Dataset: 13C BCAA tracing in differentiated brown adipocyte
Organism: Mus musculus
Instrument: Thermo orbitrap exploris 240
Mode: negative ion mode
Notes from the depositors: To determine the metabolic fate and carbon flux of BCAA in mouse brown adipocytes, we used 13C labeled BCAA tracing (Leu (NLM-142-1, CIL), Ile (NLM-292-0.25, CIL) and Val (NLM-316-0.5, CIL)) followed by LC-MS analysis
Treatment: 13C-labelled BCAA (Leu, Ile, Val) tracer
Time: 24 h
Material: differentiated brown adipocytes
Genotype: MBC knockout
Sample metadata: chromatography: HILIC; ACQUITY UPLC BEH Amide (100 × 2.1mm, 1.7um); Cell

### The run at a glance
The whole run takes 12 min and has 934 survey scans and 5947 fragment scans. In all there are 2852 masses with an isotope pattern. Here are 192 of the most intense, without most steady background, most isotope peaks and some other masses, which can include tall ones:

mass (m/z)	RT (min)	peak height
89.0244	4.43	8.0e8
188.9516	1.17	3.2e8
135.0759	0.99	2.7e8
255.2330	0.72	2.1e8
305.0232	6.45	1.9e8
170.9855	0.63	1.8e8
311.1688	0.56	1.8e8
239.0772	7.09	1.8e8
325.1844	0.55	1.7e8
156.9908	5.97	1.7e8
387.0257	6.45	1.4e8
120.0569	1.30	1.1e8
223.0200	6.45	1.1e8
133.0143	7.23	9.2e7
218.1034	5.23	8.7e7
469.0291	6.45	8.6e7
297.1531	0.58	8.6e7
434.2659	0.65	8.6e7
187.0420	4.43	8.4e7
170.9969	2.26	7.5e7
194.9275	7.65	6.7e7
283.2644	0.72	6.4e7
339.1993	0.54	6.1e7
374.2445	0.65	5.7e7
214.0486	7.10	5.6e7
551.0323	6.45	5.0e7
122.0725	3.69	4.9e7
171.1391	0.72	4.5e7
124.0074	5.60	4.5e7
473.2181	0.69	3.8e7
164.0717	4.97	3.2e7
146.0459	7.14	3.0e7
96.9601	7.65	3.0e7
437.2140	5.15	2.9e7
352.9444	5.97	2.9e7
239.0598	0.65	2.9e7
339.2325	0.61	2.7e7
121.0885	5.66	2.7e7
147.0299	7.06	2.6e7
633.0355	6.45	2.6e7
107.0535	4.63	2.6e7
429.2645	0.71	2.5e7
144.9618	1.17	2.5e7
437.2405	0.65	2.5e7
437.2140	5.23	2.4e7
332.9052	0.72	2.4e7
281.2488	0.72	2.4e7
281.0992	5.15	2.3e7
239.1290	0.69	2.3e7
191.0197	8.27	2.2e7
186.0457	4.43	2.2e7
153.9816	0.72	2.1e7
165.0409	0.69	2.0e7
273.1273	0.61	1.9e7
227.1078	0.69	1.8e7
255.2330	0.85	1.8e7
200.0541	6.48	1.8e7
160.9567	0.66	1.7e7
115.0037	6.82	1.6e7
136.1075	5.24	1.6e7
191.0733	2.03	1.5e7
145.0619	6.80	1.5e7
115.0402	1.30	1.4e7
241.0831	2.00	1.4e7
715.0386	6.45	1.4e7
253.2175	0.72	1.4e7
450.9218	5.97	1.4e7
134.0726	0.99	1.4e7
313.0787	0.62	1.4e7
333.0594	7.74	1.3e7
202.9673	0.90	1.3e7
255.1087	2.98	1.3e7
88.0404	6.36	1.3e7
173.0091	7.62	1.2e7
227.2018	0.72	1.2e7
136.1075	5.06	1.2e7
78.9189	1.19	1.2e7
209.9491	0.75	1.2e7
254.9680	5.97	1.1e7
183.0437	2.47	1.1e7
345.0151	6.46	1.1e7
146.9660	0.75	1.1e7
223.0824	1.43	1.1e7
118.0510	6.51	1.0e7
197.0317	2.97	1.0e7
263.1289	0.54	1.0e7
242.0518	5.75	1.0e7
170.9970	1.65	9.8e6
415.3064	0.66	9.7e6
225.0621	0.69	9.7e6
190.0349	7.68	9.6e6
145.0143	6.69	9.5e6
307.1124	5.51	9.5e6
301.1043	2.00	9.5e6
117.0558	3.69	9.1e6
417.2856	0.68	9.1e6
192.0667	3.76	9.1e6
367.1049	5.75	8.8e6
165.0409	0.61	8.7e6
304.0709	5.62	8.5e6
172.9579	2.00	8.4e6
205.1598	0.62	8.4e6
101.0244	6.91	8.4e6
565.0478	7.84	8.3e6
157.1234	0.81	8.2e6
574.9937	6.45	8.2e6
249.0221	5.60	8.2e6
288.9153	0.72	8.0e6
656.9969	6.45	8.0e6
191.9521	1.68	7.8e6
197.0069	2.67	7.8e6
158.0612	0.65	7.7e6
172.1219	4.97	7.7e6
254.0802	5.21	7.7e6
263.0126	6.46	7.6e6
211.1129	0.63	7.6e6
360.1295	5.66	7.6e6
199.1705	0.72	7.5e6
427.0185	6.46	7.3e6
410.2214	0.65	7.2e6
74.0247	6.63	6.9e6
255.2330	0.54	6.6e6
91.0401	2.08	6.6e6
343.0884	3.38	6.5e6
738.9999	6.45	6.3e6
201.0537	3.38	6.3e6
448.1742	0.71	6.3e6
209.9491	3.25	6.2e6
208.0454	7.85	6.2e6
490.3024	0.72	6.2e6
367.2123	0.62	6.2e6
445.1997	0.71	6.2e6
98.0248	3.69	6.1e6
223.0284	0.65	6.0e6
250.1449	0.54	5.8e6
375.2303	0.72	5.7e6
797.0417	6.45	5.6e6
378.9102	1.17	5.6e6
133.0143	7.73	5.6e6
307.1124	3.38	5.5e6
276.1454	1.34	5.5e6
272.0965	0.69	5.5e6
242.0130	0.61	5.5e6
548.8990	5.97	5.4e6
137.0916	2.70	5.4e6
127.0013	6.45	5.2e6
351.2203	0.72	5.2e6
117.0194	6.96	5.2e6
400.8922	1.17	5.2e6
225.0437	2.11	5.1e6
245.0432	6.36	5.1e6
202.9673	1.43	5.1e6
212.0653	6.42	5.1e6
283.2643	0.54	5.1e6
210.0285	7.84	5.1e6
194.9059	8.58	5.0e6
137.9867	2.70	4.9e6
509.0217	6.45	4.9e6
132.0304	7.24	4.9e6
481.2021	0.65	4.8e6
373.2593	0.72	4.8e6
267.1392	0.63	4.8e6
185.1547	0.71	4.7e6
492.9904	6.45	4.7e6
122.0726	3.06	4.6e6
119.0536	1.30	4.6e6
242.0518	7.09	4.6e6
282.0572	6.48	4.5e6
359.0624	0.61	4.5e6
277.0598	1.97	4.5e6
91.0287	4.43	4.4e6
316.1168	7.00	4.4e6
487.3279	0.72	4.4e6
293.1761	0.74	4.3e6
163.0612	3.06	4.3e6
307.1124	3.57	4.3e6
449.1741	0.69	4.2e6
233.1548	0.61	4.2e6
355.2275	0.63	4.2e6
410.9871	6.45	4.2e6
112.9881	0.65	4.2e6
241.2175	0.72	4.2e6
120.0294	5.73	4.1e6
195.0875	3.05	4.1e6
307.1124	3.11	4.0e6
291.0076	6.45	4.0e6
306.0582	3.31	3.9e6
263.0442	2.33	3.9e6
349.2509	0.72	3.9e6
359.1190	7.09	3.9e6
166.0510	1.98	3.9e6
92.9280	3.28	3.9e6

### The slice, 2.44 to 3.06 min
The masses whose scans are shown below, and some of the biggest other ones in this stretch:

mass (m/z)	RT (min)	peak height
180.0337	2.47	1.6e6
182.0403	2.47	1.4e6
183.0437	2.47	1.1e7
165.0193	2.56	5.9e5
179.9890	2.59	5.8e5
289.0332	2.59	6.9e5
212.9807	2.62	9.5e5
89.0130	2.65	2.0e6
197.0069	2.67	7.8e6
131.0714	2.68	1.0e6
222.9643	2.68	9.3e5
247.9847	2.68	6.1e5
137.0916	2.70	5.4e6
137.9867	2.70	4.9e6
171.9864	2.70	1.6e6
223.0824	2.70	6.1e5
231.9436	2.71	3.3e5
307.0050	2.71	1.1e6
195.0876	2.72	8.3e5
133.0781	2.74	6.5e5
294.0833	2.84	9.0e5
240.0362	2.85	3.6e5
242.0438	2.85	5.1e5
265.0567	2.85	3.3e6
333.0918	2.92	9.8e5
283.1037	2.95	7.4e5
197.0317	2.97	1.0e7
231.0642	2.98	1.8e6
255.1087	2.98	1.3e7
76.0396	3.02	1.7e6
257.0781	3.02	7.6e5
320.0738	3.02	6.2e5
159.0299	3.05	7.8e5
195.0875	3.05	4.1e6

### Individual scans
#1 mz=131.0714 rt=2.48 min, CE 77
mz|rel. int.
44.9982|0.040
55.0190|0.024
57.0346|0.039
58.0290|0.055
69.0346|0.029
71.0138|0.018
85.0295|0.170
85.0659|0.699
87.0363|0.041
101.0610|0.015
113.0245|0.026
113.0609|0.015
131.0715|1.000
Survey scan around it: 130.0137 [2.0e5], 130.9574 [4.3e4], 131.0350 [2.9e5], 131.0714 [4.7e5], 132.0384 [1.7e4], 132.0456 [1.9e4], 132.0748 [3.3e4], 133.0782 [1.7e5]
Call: Composition C6H11O3-; not identified further.
Annotated peaks:
44.9982 CHO2- loss of C5H10O
57.0346 C3H5O- loss of C3H6O2
69.0346 C4H5O- loss of C2H6O2
85.0295 C4H5O2- loss of C2H6O
85.0659 C5H9O- loss of CH2O2
131.0715 C6H11O3- precursor

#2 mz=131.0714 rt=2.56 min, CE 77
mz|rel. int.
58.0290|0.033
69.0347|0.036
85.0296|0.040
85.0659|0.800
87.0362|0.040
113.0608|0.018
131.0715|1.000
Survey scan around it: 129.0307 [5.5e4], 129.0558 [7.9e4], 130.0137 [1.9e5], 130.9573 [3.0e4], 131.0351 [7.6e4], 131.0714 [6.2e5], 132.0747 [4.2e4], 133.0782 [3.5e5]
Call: Composition C6H11O3-; not identified further.
Annotated peaks:
69.0347 C4H5O- loss of C2H6O2
85.0296 C4H5O2- loss of C2H6O
85.0659 C5H9O- loss of CH2O2
131.0715 C6H11O3- precursor

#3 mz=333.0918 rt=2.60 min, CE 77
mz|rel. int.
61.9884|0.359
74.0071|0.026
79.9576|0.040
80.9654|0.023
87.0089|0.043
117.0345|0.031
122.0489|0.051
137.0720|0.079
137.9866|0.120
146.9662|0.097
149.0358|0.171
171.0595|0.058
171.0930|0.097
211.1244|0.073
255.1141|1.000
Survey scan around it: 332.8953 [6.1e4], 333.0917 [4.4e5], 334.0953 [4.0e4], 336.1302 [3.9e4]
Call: Composition C16H17N2O4S-; not identified further.
Annotated peaks:
87.0089 C3H3O3-
137.0720 C7H9N2O-
137.9866 C2H4NO4S-
149.0358 C7H5N2O2-
171.0595 C7H11N2OS-
171.0930 C11H11N2-
211.1244 C14H15N2-
255.1141 C15H15N2O2- loss of CH2O2S

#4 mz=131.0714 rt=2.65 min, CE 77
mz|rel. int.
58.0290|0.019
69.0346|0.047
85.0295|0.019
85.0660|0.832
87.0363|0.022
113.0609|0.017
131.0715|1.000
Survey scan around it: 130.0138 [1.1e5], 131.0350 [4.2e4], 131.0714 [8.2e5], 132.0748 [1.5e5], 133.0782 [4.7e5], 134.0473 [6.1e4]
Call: Composition C6H11O3-; not identified further.
Annotated peaks:
69.0346 C4H5O- loss of C2H6O2
85.0660 C5H9O- loss of CH2O2
131.0715 C6H11O3- precursor

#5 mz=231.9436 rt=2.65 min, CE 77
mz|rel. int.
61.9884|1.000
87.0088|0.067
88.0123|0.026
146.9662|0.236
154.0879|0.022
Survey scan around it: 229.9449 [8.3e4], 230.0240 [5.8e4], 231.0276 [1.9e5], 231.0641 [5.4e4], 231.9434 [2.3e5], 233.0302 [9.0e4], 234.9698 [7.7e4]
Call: Probably not a sample metabolite as such: salt cluster ion, N3O9Na2-.

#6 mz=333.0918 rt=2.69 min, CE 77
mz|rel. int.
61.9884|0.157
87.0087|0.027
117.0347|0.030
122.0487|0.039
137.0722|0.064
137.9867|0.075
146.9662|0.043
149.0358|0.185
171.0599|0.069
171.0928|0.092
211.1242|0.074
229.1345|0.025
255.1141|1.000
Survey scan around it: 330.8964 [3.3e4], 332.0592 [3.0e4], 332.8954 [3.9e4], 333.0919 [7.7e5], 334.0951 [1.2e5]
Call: Composition C16H17N2O4S-; not identified further.
Annotated peaks:
137.0722 C7H9N2O-
137.9867 C2H4NO4S-
149.0358 C7H5N2O2-
171.0599 C7H11N2OS-
171.0928 C11H11N2-
211.1242 C14H15N2-
255.1141 C15H15N2O2- loss of CH2O2S

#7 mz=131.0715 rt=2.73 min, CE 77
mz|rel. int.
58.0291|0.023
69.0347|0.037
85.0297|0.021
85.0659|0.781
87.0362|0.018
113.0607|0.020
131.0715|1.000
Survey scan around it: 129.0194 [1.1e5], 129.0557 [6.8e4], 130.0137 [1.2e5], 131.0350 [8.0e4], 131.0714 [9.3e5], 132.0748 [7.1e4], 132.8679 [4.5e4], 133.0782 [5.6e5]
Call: Composition C6H11O3-; not identified further.
Annotated peaks:
69.0347 C4H5O- loss of C2H6O2
85.0659 C5H9O- loss of CH2O2
131.0715 C6H11O3- precursor

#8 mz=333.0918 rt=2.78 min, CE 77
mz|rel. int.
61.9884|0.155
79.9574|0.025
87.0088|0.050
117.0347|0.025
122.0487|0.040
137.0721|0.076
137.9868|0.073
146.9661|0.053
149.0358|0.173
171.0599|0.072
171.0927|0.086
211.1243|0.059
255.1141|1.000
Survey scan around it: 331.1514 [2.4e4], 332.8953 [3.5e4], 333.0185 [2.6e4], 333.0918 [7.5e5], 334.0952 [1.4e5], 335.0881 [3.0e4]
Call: Composition C16H17N2O4S-; not identified further.
Annotated peaks:
87.0088 C3H3O3-
137.0721 C7H9N2O-
137.9868 C2H4NO4S-
149.0358 C7H5N2O2-
171.0599 C7H11N2OS-
171.0927 C11H11N2-
211.1243 C14H15N2-
255.1141 C15H15N2O2- loss of CH2O2S

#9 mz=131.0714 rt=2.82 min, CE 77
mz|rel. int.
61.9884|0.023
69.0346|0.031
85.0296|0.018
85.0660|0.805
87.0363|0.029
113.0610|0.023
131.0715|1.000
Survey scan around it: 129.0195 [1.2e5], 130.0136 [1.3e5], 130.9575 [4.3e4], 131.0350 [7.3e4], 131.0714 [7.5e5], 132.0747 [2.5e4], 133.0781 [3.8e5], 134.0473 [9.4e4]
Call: Composition C6H11O3-; not identified further.
Annotated peaks:
85.0660 C5H9O- loss of CH2O2
131.0715 C6H11O3- precursor

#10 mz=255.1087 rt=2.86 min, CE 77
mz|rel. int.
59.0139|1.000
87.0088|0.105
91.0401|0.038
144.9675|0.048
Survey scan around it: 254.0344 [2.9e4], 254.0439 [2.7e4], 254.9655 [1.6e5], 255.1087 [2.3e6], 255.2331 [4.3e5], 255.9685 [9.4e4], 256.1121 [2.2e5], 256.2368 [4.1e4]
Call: Tentative composition C9H19O8-.
Annotated peaks:
59.0139 C2H3O2-
87.0088 C3H3O3-

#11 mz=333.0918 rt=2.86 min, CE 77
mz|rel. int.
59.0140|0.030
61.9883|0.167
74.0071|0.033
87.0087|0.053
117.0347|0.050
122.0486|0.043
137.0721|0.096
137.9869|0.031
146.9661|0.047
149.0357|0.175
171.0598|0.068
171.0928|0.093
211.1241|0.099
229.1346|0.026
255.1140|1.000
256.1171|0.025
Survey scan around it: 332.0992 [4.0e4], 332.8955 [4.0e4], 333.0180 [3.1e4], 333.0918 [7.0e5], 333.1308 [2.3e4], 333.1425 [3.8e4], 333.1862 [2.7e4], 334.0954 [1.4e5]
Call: Composition C16H17N2O4S-; not identified further.
Annotated peaks:
87.0087 C3H3O3-
117.0347 C8H5O-
137.0721 C7H9N2O-
149.0357 C7H5N2O2-
171.0598 C7H11N2OS-
171.0928 C11H11N2-
211.1241 C14H15N2-
255.1140 C15H15N2O2- loss of CH2O2S

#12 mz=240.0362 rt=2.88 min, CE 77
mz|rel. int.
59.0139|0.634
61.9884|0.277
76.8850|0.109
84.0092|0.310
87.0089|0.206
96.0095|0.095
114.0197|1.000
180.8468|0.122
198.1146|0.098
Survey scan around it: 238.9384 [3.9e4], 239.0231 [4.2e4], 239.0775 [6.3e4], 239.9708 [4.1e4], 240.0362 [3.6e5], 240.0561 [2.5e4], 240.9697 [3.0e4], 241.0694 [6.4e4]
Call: Precursor ion composition C6H10NO9-; no structure assigned.
Annotated peaks:
59.0139 C2H3O2-
84.0092 C3H2NO2-
87.0089 C3H3O3-
96.0095 C4H2NO2-
114.0197 C4H4NO3-

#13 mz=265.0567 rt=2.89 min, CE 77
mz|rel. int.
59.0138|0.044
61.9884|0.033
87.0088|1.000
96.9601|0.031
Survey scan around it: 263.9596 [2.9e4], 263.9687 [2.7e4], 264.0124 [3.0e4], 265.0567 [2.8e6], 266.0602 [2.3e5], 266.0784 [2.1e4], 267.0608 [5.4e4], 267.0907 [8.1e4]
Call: Tentative composition C9H13O9-.
Structure candidates for C9H14O9 [M-H]-, most likely first:
CC(=O)C(=O)OC1(O)OC(CO)C(O)C(O)C1O 0.27
not listed 0.73
Annotated peaks:
59.0138 C2H3O2-
87.0088 C3H3O3-

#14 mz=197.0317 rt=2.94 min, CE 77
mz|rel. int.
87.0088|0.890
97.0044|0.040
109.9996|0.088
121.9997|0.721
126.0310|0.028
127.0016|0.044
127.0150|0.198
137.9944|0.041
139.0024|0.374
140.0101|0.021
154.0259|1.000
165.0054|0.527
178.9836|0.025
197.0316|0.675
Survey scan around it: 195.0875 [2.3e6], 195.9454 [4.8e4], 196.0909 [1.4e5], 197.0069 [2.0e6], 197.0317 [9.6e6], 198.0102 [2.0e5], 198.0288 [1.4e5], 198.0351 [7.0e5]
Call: Composition C6H5N4O4-; not identified further.
Annotated peaks:
87.0088 C3H3O3-
97.0044 C3HN2O2-
109.9996 C3N3O2- loss of C3H5NO2
121.9997 C4N3O2- loss of C2H5NO2
127.0150 C4H3N2O3- loss of C2H2N2O
137.9944 C4N3O3- loss of C2H5NO
139.0024 C4HN3O3-•
154.0259 C5H4N3O3- loss of HNCO
197.0316 C6H5N4O4- precursor

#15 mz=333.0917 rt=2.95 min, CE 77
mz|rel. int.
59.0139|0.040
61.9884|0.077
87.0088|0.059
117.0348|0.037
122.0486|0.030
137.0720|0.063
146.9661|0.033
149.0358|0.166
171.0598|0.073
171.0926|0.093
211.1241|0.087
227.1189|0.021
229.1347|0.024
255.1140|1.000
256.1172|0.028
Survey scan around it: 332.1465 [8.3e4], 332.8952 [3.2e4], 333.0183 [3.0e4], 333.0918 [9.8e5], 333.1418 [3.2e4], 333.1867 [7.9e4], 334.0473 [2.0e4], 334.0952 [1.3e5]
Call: Ion C16H17N2O4S-, likely [M-H]- of C16H18N2O4S; structure open.
Structure candidates for C16H18N2O4S [M-H]-, most likely first:
benzylpenicillenic acid, CC(C)(S)C(NC=C1N=C(Cc2ccccc2)OC1=O)C(=O)O 0.35
Penicillin G, CC1(C)SC2C(NC(=O)Cc3ccccc3)C(=O)N2C1C(=O)O 0.19
benzylpenillic acid, CC1(C)SC2C(C(=O)O)N=C(Cc3ccccc3)N2C1C(=O)O 0.06
CC1(C)SC(C2N=C(Cc3ccccc3)OC2=O)NC1C(=O)O 0.04
not listed 0.36
Annotated peaks:
87.0088 C3H3O3-
137.0720 C7H9N2O-
149.0358 C7H5N2O2-
171.0598 C7H11N2OS-
171.0926 C11H11N2-
211.1241 C14H15N2-
255.1140 C15H15N2O2- loss of CH2O2S

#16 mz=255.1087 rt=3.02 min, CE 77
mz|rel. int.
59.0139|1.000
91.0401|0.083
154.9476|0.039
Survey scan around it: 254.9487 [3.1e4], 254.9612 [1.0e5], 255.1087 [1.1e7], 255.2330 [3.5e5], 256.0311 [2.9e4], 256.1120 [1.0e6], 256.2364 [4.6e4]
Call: Tentative composition C9H19O8-.
Annotated peaks:
59.0139 C2H3O2-
91.0401 C3H7O3-

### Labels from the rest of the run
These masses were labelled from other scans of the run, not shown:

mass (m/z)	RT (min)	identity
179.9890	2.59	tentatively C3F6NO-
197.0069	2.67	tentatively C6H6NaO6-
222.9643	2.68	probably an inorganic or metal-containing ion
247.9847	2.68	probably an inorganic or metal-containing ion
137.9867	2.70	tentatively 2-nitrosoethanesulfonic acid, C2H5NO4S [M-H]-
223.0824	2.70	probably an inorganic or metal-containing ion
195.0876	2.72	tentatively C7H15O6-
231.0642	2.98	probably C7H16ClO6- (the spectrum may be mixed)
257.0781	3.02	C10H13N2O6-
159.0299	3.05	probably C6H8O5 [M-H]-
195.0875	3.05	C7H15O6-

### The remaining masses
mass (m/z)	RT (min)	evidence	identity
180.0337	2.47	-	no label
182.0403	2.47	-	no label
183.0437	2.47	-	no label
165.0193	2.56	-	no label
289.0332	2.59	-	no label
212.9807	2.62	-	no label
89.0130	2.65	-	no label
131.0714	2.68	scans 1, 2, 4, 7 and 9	C6H11O3-
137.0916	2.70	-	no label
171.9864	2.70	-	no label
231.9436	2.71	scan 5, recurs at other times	probably a salt cluster ion (perhaps background, or a peak's tail)
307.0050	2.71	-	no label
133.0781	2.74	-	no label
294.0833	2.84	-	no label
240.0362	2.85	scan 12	C6H10NO9-
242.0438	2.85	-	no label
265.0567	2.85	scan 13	tentatively C9H13O9-
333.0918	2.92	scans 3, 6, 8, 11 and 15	probably C16H18N2O4S [M-H]-
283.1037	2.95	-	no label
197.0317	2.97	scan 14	C6H5N4O4-
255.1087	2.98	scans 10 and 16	tentatively C9H19O8-
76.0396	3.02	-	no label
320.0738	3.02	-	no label